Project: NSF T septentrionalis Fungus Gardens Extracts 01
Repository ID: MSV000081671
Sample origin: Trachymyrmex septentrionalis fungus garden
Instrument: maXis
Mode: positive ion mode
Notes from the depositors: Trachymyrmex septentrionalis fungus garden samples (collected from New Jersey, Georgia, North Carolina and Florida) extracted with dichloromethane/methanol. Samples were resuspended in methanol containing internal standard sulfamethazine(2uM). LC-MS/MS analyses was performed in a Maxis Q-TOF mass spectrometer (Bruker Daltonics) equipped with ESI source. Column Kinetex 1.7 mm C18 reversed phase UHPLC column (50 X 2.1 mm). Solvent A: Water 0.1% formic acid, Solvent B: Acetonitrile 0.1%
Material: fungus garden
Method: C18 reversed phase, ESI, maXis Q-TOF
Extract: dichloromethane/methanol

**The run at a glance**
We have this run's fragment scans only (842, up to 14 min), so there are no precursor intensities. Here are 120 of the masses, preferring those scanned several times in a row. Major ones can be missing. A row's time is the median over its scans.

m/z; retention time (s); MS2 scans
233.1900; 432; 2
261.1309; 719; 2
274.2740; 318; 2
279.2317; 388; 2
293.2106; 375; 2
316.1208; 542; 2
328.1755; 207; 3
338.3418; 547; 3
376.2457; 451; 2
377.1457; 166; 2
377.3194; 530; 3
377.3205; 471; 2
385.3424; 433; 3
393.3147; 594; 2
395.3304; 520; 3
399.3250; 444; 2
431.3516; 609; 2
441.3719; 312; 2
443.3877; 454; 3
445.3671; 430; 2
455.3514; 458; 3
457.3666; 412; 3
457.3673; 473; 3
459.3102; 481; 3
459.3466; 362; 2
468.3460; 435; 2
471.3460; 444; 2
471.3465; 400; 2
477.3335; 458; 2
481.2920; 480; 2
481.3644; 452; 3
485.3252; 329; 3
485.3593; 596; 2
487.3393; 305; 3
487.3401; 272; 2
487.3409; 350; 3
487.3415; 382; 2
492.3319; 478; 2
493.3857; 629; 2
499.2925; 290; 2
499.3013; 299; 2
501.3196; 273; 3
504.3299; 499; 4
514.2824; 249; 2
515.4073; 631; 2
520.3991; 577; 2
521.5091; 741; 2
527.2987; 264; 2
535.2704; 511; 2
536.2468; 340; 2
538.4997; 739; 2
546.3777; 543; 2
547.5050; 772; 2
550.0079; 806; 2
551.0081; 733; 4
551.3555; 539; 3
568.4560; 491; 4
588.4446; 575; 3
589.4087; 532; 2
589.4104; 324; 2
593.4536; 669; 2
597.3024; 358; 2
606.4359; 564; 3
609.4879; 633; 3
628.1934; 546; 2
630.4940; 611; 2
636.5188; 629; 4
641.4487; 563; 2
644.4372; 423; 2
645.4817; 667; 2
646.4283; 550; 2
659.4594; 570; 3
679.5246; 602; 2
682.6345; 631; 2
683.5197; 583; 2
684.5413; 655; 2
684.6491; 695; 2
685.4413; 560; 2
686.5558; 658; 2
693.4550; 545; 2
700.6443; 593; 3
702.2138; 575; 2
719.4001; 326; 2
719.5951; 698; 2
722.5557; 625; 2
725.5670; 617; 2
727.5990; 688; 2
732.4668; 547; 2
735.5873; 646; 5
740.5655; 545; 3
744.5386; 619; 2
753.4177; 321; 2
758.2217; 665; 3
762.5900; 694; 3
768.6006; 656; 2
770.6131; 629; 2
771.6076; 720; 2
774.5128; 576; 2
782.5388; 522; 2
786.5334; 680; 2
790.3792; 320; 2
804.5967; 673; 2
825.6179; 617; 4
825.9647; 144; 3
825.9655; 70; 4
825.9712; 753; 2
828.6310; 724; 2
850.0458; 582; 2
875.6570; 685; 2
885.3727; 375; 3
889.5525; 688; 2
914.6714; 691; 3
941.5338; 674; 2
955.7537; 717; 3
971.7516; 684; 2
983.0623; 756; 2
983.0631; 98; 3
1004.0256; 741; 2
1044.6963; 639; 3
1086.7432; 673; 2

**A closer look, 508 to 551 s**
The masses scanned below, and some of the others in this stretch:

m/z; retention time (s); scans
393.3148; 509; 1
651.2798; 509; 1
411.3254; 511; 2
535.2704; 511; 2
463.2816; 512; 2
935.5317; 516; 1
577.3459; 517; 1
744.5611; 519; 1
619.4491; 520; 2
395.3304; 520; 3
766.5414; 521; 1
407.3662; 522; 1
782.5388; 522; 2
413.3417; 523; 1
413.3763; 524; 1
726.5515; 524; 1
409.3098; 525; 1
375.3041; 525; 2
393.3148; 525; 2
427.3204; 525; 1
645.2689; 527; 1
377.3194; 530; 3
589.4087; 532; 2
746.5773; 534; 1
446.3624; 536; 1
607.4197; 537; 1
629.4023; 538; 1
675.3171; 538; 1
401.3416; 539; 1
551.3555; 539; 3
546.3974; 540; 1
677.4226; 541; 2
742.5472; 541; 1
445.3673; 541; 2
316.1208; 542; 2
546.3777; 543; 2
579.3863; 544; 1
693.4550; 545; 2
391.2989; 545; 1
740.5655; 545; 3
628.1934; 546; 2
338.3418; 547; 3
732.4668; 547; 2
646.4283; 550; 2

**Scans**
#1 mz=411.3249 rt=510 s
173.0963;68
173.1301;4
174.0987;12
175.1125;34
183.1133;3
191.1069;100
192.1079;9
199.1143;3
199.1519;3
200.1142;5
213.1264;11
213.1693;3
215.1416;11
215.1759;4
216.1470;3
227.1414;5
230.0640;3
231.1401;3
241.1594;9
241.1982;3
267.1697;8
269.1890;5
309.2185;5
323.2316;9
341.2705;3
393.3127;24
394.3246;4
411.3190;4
Tentative composition C28H43O2+. Another ion of the same compound would help confirm this.
Peak assignments: 173.0963 C12H13O+ | 175.1125 C12H15O+ | 191.1069 C12H15O2+ | 213.1264 C15H17O+ loss of C13H26O | 241.1594 C17H21O+ loss of C11H22O | 269.1890 C19H25O+ loss of C9H18O

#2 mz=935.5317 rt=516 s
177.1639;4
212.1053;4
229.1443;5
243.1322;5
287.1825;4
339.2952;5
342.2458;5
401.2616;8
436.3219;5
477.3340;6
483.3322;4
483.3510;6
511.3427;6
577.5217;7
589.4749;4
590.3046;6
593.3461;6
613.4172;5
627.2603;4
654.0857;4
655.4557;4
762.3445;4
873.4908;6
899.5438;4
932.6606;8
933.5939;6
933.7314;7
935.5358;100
Tentative composition C48H80NaO16+. Another ion of the same compound would help confirm this.

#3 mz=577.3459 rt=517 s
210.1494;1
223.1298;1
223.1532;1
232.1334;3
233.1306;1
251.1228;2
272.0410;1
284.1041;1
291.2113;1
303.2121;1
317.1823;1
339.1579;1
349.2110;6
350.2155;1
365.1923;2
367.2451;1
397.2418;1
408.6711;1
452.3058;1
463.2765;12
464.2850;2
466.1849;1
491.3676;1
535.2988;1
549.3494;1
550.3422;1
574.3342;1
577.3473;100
Tentative composition C29H50N2NaO8+.
Peak assignments: 210.1494 C12H20NO2+ | 223.1298 C11H20NaO3+ | 223.1532 C10H23O5+ | 232.1334 C14H18NO2+ | 251.1228 C9H19N2O6+ | 272.0410 C10H10NO8+ | 291.2113 C22H27+ | 317.1823 C16H26N2NaO3+ | 463.2765 C23H40N2NaO6+ loss of C6H10O2 | 464.2850 C23H41N2NaO6+• | 535.2988 C26H44N2NaO8+ loss of C3H6 | 549.3494 C28H50N2NaO7+ loss of CO | 577.3473 C29H50N2NaO8+ (precursor)

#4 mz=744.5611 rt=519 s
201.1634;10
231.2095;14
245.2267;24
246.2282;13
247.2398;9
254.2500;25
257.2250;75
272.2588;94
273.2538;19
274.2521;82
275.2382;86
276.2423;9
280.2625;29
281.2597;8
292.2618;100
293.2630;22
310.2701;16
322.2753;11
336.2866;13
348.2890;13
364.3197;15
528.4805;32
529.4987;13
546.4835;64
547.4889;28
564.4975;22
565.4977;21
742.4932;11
Probably HexCer 35:2;O4, C41H77NO10, as [M+H]+.
Peak assignments: 201.1634 C15H21+ | 231.2095 C17H27+ | 245.2267 C18H29+ | 257.2250 C19H29+ | 272.2588 C16H34NO2+ | 274.2521 C19H32N+ | 280.2625 C18H34NO+ | 292.2618 C19H34NO+ | 322.2753 C20H36NO2+ | 348.2890 C22H38NO2+ | 364.3197 C23H42NO2+ | 529.4987 C36H65O2+ | 564.4975 C35H66NO4+ loss of C6H12O6 | 565.4977 C39H65O2+

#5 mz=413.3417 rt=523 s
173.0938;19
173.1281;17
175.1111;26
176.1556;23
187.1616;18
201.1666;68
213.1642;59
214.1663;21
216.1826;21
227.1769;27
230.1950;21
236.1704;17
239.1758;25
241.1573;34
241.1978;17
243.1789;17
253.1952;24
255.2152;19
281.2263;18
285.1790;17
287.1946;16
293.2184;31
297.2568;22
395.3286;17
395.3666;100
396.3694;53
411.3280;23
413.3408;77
Tentative composition C28H45O2+. Much of the strong signal is not assigned to this ion.

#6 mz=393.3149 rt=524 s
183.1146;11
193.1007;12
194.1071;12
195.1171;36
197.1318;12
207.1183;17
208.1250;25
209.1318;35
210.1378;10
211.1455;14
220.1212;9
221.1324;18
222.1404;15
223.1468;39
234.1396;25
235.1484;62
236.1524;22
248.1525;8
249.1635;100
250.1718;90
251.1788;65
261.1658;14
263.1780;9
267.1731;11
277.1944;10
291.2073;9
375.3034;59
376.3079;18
Tentative composition C28H41O+.
Peak assignments: 193.1007 C15H13+ | 195.1171 C15H15+ loss of C13H26O | 197.1318 C15H17+ loss of C13H24O | 208.1250 C16H16+• | 209.1318 C16H17+ loss of C12H24O | 221.1324 C17H17+ loss of C11H24O | 222.1404 C17H18+• | 223.1468 C17H19+ loss of C11H22O | 234.1396 C18H18+• | 235.1484 C18H19+ loss of C10H22O | 249.1635 C19H21+ loss of C9H20O | 250.1718 C19H22+• | 251.1788 C19H23+ loss of C9H18O | 263.1780 C20H23+ loss of C8H18O | 267.1731 C19H23O+ loss of C9H18 | 277.1944 C21H25+ loss of C7H16O | 375.3034 C28H39+ loss of H2O

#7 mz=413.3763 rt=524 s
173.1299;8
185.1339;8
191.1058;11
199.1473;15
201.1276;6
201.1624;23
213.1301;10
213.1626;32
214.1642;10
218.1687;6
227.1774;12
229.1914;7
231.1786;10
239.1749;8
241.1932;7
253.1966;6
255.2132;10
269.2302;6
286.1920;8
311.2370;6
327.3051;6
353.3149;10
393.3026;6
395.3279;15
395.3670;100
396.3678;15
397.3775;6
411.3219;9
Composition C29H49O+; not identified further.
Peak assignments: 199.1473 C15H19+ | 201.1276 C14H17O+ | 213.1626 C16H21+ | 327.3051 C24H39+ loss of C5H10O | 395.3670 C29H47+ loss of H2O

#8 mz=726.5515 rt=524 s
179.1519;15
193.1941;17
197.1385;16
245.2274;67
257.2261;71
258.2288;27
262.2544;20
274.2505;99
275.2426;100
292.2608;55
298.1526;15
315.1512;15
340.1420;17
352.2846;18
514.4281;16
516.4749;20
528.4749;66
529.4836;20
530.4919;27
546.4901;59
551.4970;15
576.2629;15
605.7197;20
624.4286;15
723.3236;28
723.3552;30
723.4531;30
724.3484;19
Composition C41H76NO9+; not identified further.

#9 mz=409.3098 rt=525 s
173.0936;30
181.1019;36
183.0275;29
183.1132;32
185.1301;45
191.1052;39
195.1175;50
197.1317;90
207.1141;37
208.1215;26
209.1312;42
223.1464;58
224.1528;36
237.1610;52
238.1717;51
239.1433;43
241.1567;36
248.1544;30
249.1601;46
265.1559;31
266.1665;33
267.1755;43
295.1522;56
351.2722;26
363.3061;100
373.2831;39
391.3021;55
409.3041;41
Tentative composition C28H41O2+.

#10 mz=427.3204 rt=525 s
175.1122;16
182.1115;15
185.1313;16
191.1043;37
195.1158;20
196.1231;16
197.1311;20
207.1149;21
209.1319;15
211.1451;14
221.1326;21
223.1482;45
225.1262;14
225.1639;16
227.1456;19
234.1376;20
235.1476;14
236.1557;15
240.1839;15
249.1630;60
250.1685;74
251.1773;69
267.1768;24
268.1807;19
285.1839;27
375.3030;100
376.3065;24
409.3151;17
Tentative composition C28H43O3+.

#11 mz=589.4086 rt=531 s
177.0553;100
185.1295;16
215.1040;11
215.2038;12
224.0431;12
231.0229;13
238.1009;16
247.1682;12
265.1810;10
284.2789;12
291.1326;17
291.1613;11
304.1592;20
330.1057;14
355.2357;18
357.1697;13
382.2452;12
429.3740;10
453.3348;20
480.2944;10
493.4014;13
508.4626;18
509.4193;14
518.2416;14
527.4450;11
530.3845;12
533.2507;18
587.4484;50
Tentative composition C35H57O7+. Much of the strong signal is not assigned to this ion.

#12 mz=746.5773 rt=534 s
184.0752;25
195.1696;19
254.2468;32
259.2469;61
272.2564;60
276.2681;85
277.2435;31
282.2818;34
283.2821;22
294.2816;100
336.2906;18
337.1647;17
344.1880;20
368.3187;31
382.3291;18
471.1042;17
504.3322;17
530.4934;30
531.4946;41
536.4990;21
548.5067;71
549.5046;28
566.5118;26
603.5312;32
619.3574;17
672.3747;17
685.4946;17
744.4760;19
Tentative composition C41H80NO10+. This scan alone may not settle the call.

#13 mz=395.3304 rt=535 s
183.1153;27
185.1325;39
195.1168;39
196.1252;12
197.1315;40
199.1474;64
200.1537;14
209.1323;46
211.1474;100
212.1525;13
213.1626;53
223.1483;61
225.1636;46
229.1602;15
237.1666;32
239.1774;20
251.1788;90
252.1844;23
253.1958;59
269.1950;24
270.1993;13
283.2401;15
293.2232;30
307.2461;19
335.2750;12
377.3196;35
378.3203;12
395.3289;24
Composition C28H43O+; not identified further.
Peak assignments: 185.1325 C14H17+ | 195.1168 C15H15+ | 196.1252 C15H16+• | 197.1315 C15H17+ loss of C13H26O | 199.1474 C15H19+ loss of C13H24O | 209.1323 C16H17+ loss of C12H26O | 211.1474 C16H19+ loss of C12H24O | 213.1626 C16H21+ loss of C12H22O | 223.1483 C17H19+ loss of C11H24O | 225.1636 C17H21+ loss of C11H22O | 251.1788 C19H23+ loss of C9H20O | 253.1958 C19H25+ loss of C9H18O | 377.3196 C28H41+ loss of H2O | 395.3289 C28H43O+ (precursor)

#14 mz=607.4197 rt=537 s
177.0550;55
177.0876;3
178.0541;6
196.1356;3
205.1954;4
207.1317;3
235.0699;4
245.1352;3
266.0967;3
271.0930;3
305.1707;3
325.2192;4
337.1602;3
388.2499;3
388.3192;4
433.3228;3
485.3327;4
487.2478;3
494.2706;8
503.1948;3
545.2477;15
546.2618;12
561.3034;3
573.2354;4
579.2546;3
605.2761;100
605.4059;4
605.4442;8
Likely formula C35H58O8 ([M+H]+, ion C35H59O8+). Much of the strong signal is not assigned to this ion.

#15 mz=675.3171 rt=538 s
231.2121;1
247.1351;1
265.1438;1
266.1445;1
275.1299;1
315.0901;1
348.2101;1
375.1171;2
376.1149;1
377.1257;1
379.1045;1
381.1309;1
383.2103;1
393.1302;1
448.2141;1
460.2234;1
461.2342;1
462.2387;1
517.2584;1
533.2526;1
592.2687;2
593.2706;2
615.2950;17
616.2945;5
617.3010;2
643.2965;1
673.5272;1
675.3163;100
Tentative composition C40H43N4O6+.
Peak assignments: 383.2103 C26H27N2O+ | 461.2342 C30H29N4O+ | 462.2387 C27H32N3O4+ | 533.2526 C33H33N4O3+ loss of C7H10O3 | 592.2687 C37H38NO6+ loss of C3H5N3 | 615.2950 C38H39N4O4+ loss of C2H4O2 | 616.2945 C39H40N2O5+• | 675.3163 C40H43N4O6+ (precursor)

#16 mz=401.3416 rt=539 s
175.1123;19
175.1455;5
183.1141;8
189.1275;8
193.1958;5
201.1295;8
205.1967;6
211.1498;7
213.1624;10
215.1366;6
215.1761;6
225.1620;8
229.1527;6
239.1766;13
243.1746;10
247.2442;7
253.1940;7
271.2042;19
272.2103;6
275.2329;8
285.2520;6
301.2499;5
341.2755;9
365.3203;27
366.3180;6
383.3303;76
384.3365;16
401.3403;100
Composition C27H45O2+; not identified further.
Possible structures for C27H44O2 [M+H]+ (probability): alfacalcidol, C=C1C(=CC=C2CCCC3(C)C2CCC3C(C)CCCC(C)C)CC(O)CC1O 46% | Calcidiol, C=C1CCC(O)CC1=CC=C1CCCC2(C)C1CCC2C(C)CCCC(C)(C)O 25% | 7-Dehydrocholesterol 5,6-oxide, CC(C)CCCC(C)C1CCC2C3=CC4OC45CC(O)CCC5(C)C3CCC21C 6% | other 23%
Peak assignments: 175.1123 C12H15O+ | 189.1275 C13H17O+ | 193.1958 C14H25+ | 243.1746 C17H23O+ loss of C10H22O | 271.2042 C19H27O+ loss of C8H18O | 365.3203 C27H41+ loss of 2 H2O | 383.3303 C27H43O+ loss of H2O | 401.3403 C27H45O2+ (precursor)

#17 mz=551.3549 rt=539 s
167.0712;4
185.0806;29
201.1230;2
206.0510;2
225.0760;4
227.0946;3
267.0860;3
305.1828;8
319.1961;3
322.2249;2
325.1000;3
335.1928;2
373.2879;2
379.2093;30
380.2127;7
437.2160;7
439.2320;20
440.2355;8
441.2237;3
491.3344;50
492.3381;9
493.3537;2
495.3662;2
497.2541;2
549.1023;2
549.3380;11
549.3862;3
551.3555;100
Likely formula C29H52O8 ([M+Na]+, ion C29H52NaO8+).
Peak assignments: 185.0806 C9H13O4+ | 225.0760 C11H13O5+ | 267.0860 C13H15O6+ | 379.2093 C19H32NaO6+ loss of C10H20O2 | 437.2160 C21H34NaO8+ loss of C8H18 | 439.2320 C21H36NaO8+ loss of C8H16 | 491.3344 C27H48NaO6+ loss of C2H4O2 | 493.3537 C29H49O6+ | 551.3555 C29H52NaO8+ (precursor)

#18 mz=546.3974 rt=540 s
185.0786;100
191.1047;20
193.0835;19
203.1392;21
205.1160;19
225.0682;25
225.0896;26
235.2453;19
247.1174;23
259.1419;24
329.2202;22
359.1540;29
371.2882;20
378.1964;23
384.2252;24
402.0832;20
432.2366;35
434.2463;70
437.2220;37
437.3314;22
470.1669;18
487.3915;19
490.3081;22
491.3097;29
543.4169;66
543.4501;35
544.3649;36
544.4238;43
Tentative composition C29H56NO8+. Another ion of the same compound would help confirm this. Much of the strong signal is not assigned to this ion.

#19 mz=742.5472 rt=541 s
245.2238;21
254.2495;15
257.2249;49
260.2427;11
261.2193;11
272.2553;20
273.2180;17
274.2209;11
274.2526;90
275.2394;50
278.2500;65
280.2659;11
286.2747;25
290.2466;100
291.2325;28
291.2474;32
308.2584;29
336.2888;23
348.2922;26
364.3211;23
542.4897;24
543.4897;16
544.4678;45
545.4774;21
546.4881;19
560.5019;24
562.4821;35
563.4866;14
Probably HexCer 35:3;O4, C41H75NO10, as [M+H]+.
Peak assignments: 257.2249 C19H29+ | 274.2526 C19H32N+ | 286.2747 C17H36NO2+ | 290.2466 C19H32NO+ | 291.2325 C19H31O2+ | 308.2584 C19H34NO2+ | 336.2888 C21H38NO2+ | 364.3211 C23H42NO2+ | 543.4897 C40H63+ | 545.4774 C32H65O6+ loss of C9H11NO4 | 546.4881 C35H64NO3+ loss of C6H12O7 | 560.5019 C36H66NO3+ loss of C5H10O7 | 562.4821 C35H64NO4+ loss of C6H12O6

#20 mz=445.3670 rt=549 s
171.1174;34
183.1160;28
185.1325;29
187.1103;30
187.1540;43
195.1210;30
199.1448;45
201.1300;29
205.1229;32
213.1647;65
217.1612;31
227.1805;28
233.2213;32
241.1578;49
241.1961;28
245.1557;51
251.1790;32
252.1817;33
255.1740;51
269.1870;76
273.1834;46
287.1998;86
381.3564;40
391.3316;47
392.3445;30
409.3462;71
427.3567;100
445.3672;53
Composition C29H49O3+; not identified further.

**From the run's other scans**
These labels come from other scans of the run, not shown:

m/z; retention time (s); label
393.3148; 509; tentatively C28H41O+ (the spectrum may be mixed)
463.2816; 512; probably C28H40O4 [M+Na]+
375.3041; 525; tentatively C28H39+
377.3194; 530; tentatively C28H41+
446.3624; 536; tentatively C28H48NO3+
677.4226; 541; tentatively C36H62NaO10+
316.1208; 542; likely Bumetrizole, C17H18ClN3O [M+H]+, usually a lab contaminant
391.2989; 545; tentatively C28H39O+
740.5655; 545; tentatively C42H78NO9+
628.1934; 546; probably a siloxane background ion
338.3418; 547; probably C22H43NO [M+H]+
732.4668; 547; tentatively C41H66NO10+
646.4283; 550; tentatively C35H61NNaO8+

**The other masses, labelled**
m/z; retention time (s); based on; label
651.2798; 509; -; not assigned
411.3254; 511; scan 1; tentatively C28H43O2+
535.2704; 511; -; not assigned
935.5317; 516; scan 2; tentatively C48H80NaO16+
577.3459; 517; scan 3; tentatively C29H50N2NaO8+
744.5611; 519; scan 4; likely HexCer 35:2;O4, C41H77NO10 [M+H]+
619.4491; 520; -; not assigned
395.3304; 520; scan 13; C28H43O+
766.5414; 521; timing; probably [M+Na]+ of the molecule that gives 744.5611 (likely HexCer 35:2;O4)
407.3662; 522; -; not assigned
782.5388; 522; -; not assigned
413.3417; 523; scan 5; tentatively C28H45O2+ (the spectrum may be mixed)
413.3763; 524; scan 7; C29H49O+
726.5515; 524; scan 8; probably C41H76NO9+
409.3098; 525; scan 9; tentatively C28H41O2+
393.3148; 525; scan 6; tentatively C28H41O+
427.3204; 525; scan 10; tentatively C28H43O3+
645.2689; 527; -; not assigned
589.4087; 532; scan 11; tentatively C35H57O7+ (the spectrum may be mixed)
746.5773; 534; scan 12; tentatively C41H80NO10+
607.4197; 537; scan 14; probably C35H58O8 [M+H]+ (the spectrum may be mixed)
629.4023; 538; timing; probably [M+Na]+ of the molecule that gives 607.4197 (C35H58O8)
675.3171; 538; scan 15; tentatively C40H43N4O6+
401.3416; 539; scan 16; C27H45O2+
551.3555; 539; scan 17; probably C29H52O8 [M+Na]+
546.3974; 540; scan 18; tentatively C29H56NO8+ (the spectrum may be mixed)
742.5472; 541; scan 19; likely HexCer 35:3;O4, C41H75NO10 [M+H]+
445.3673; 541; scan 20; probably C29H49O3+
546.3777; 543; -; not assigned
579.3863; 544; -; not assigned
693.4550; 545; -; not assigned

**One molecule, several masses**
- At 519 s, 2 masses probably come from one molecule, likely HexCer 35:2;O4 (C41H77NO10): 744.5611 [M+H]+ and 766.5414 [M+Na]+.
- At 537 s, 2 masses probably come from one molecule, C35H58O8: 607.4197 [M+H]+ and 629.4023 [M+Na]+.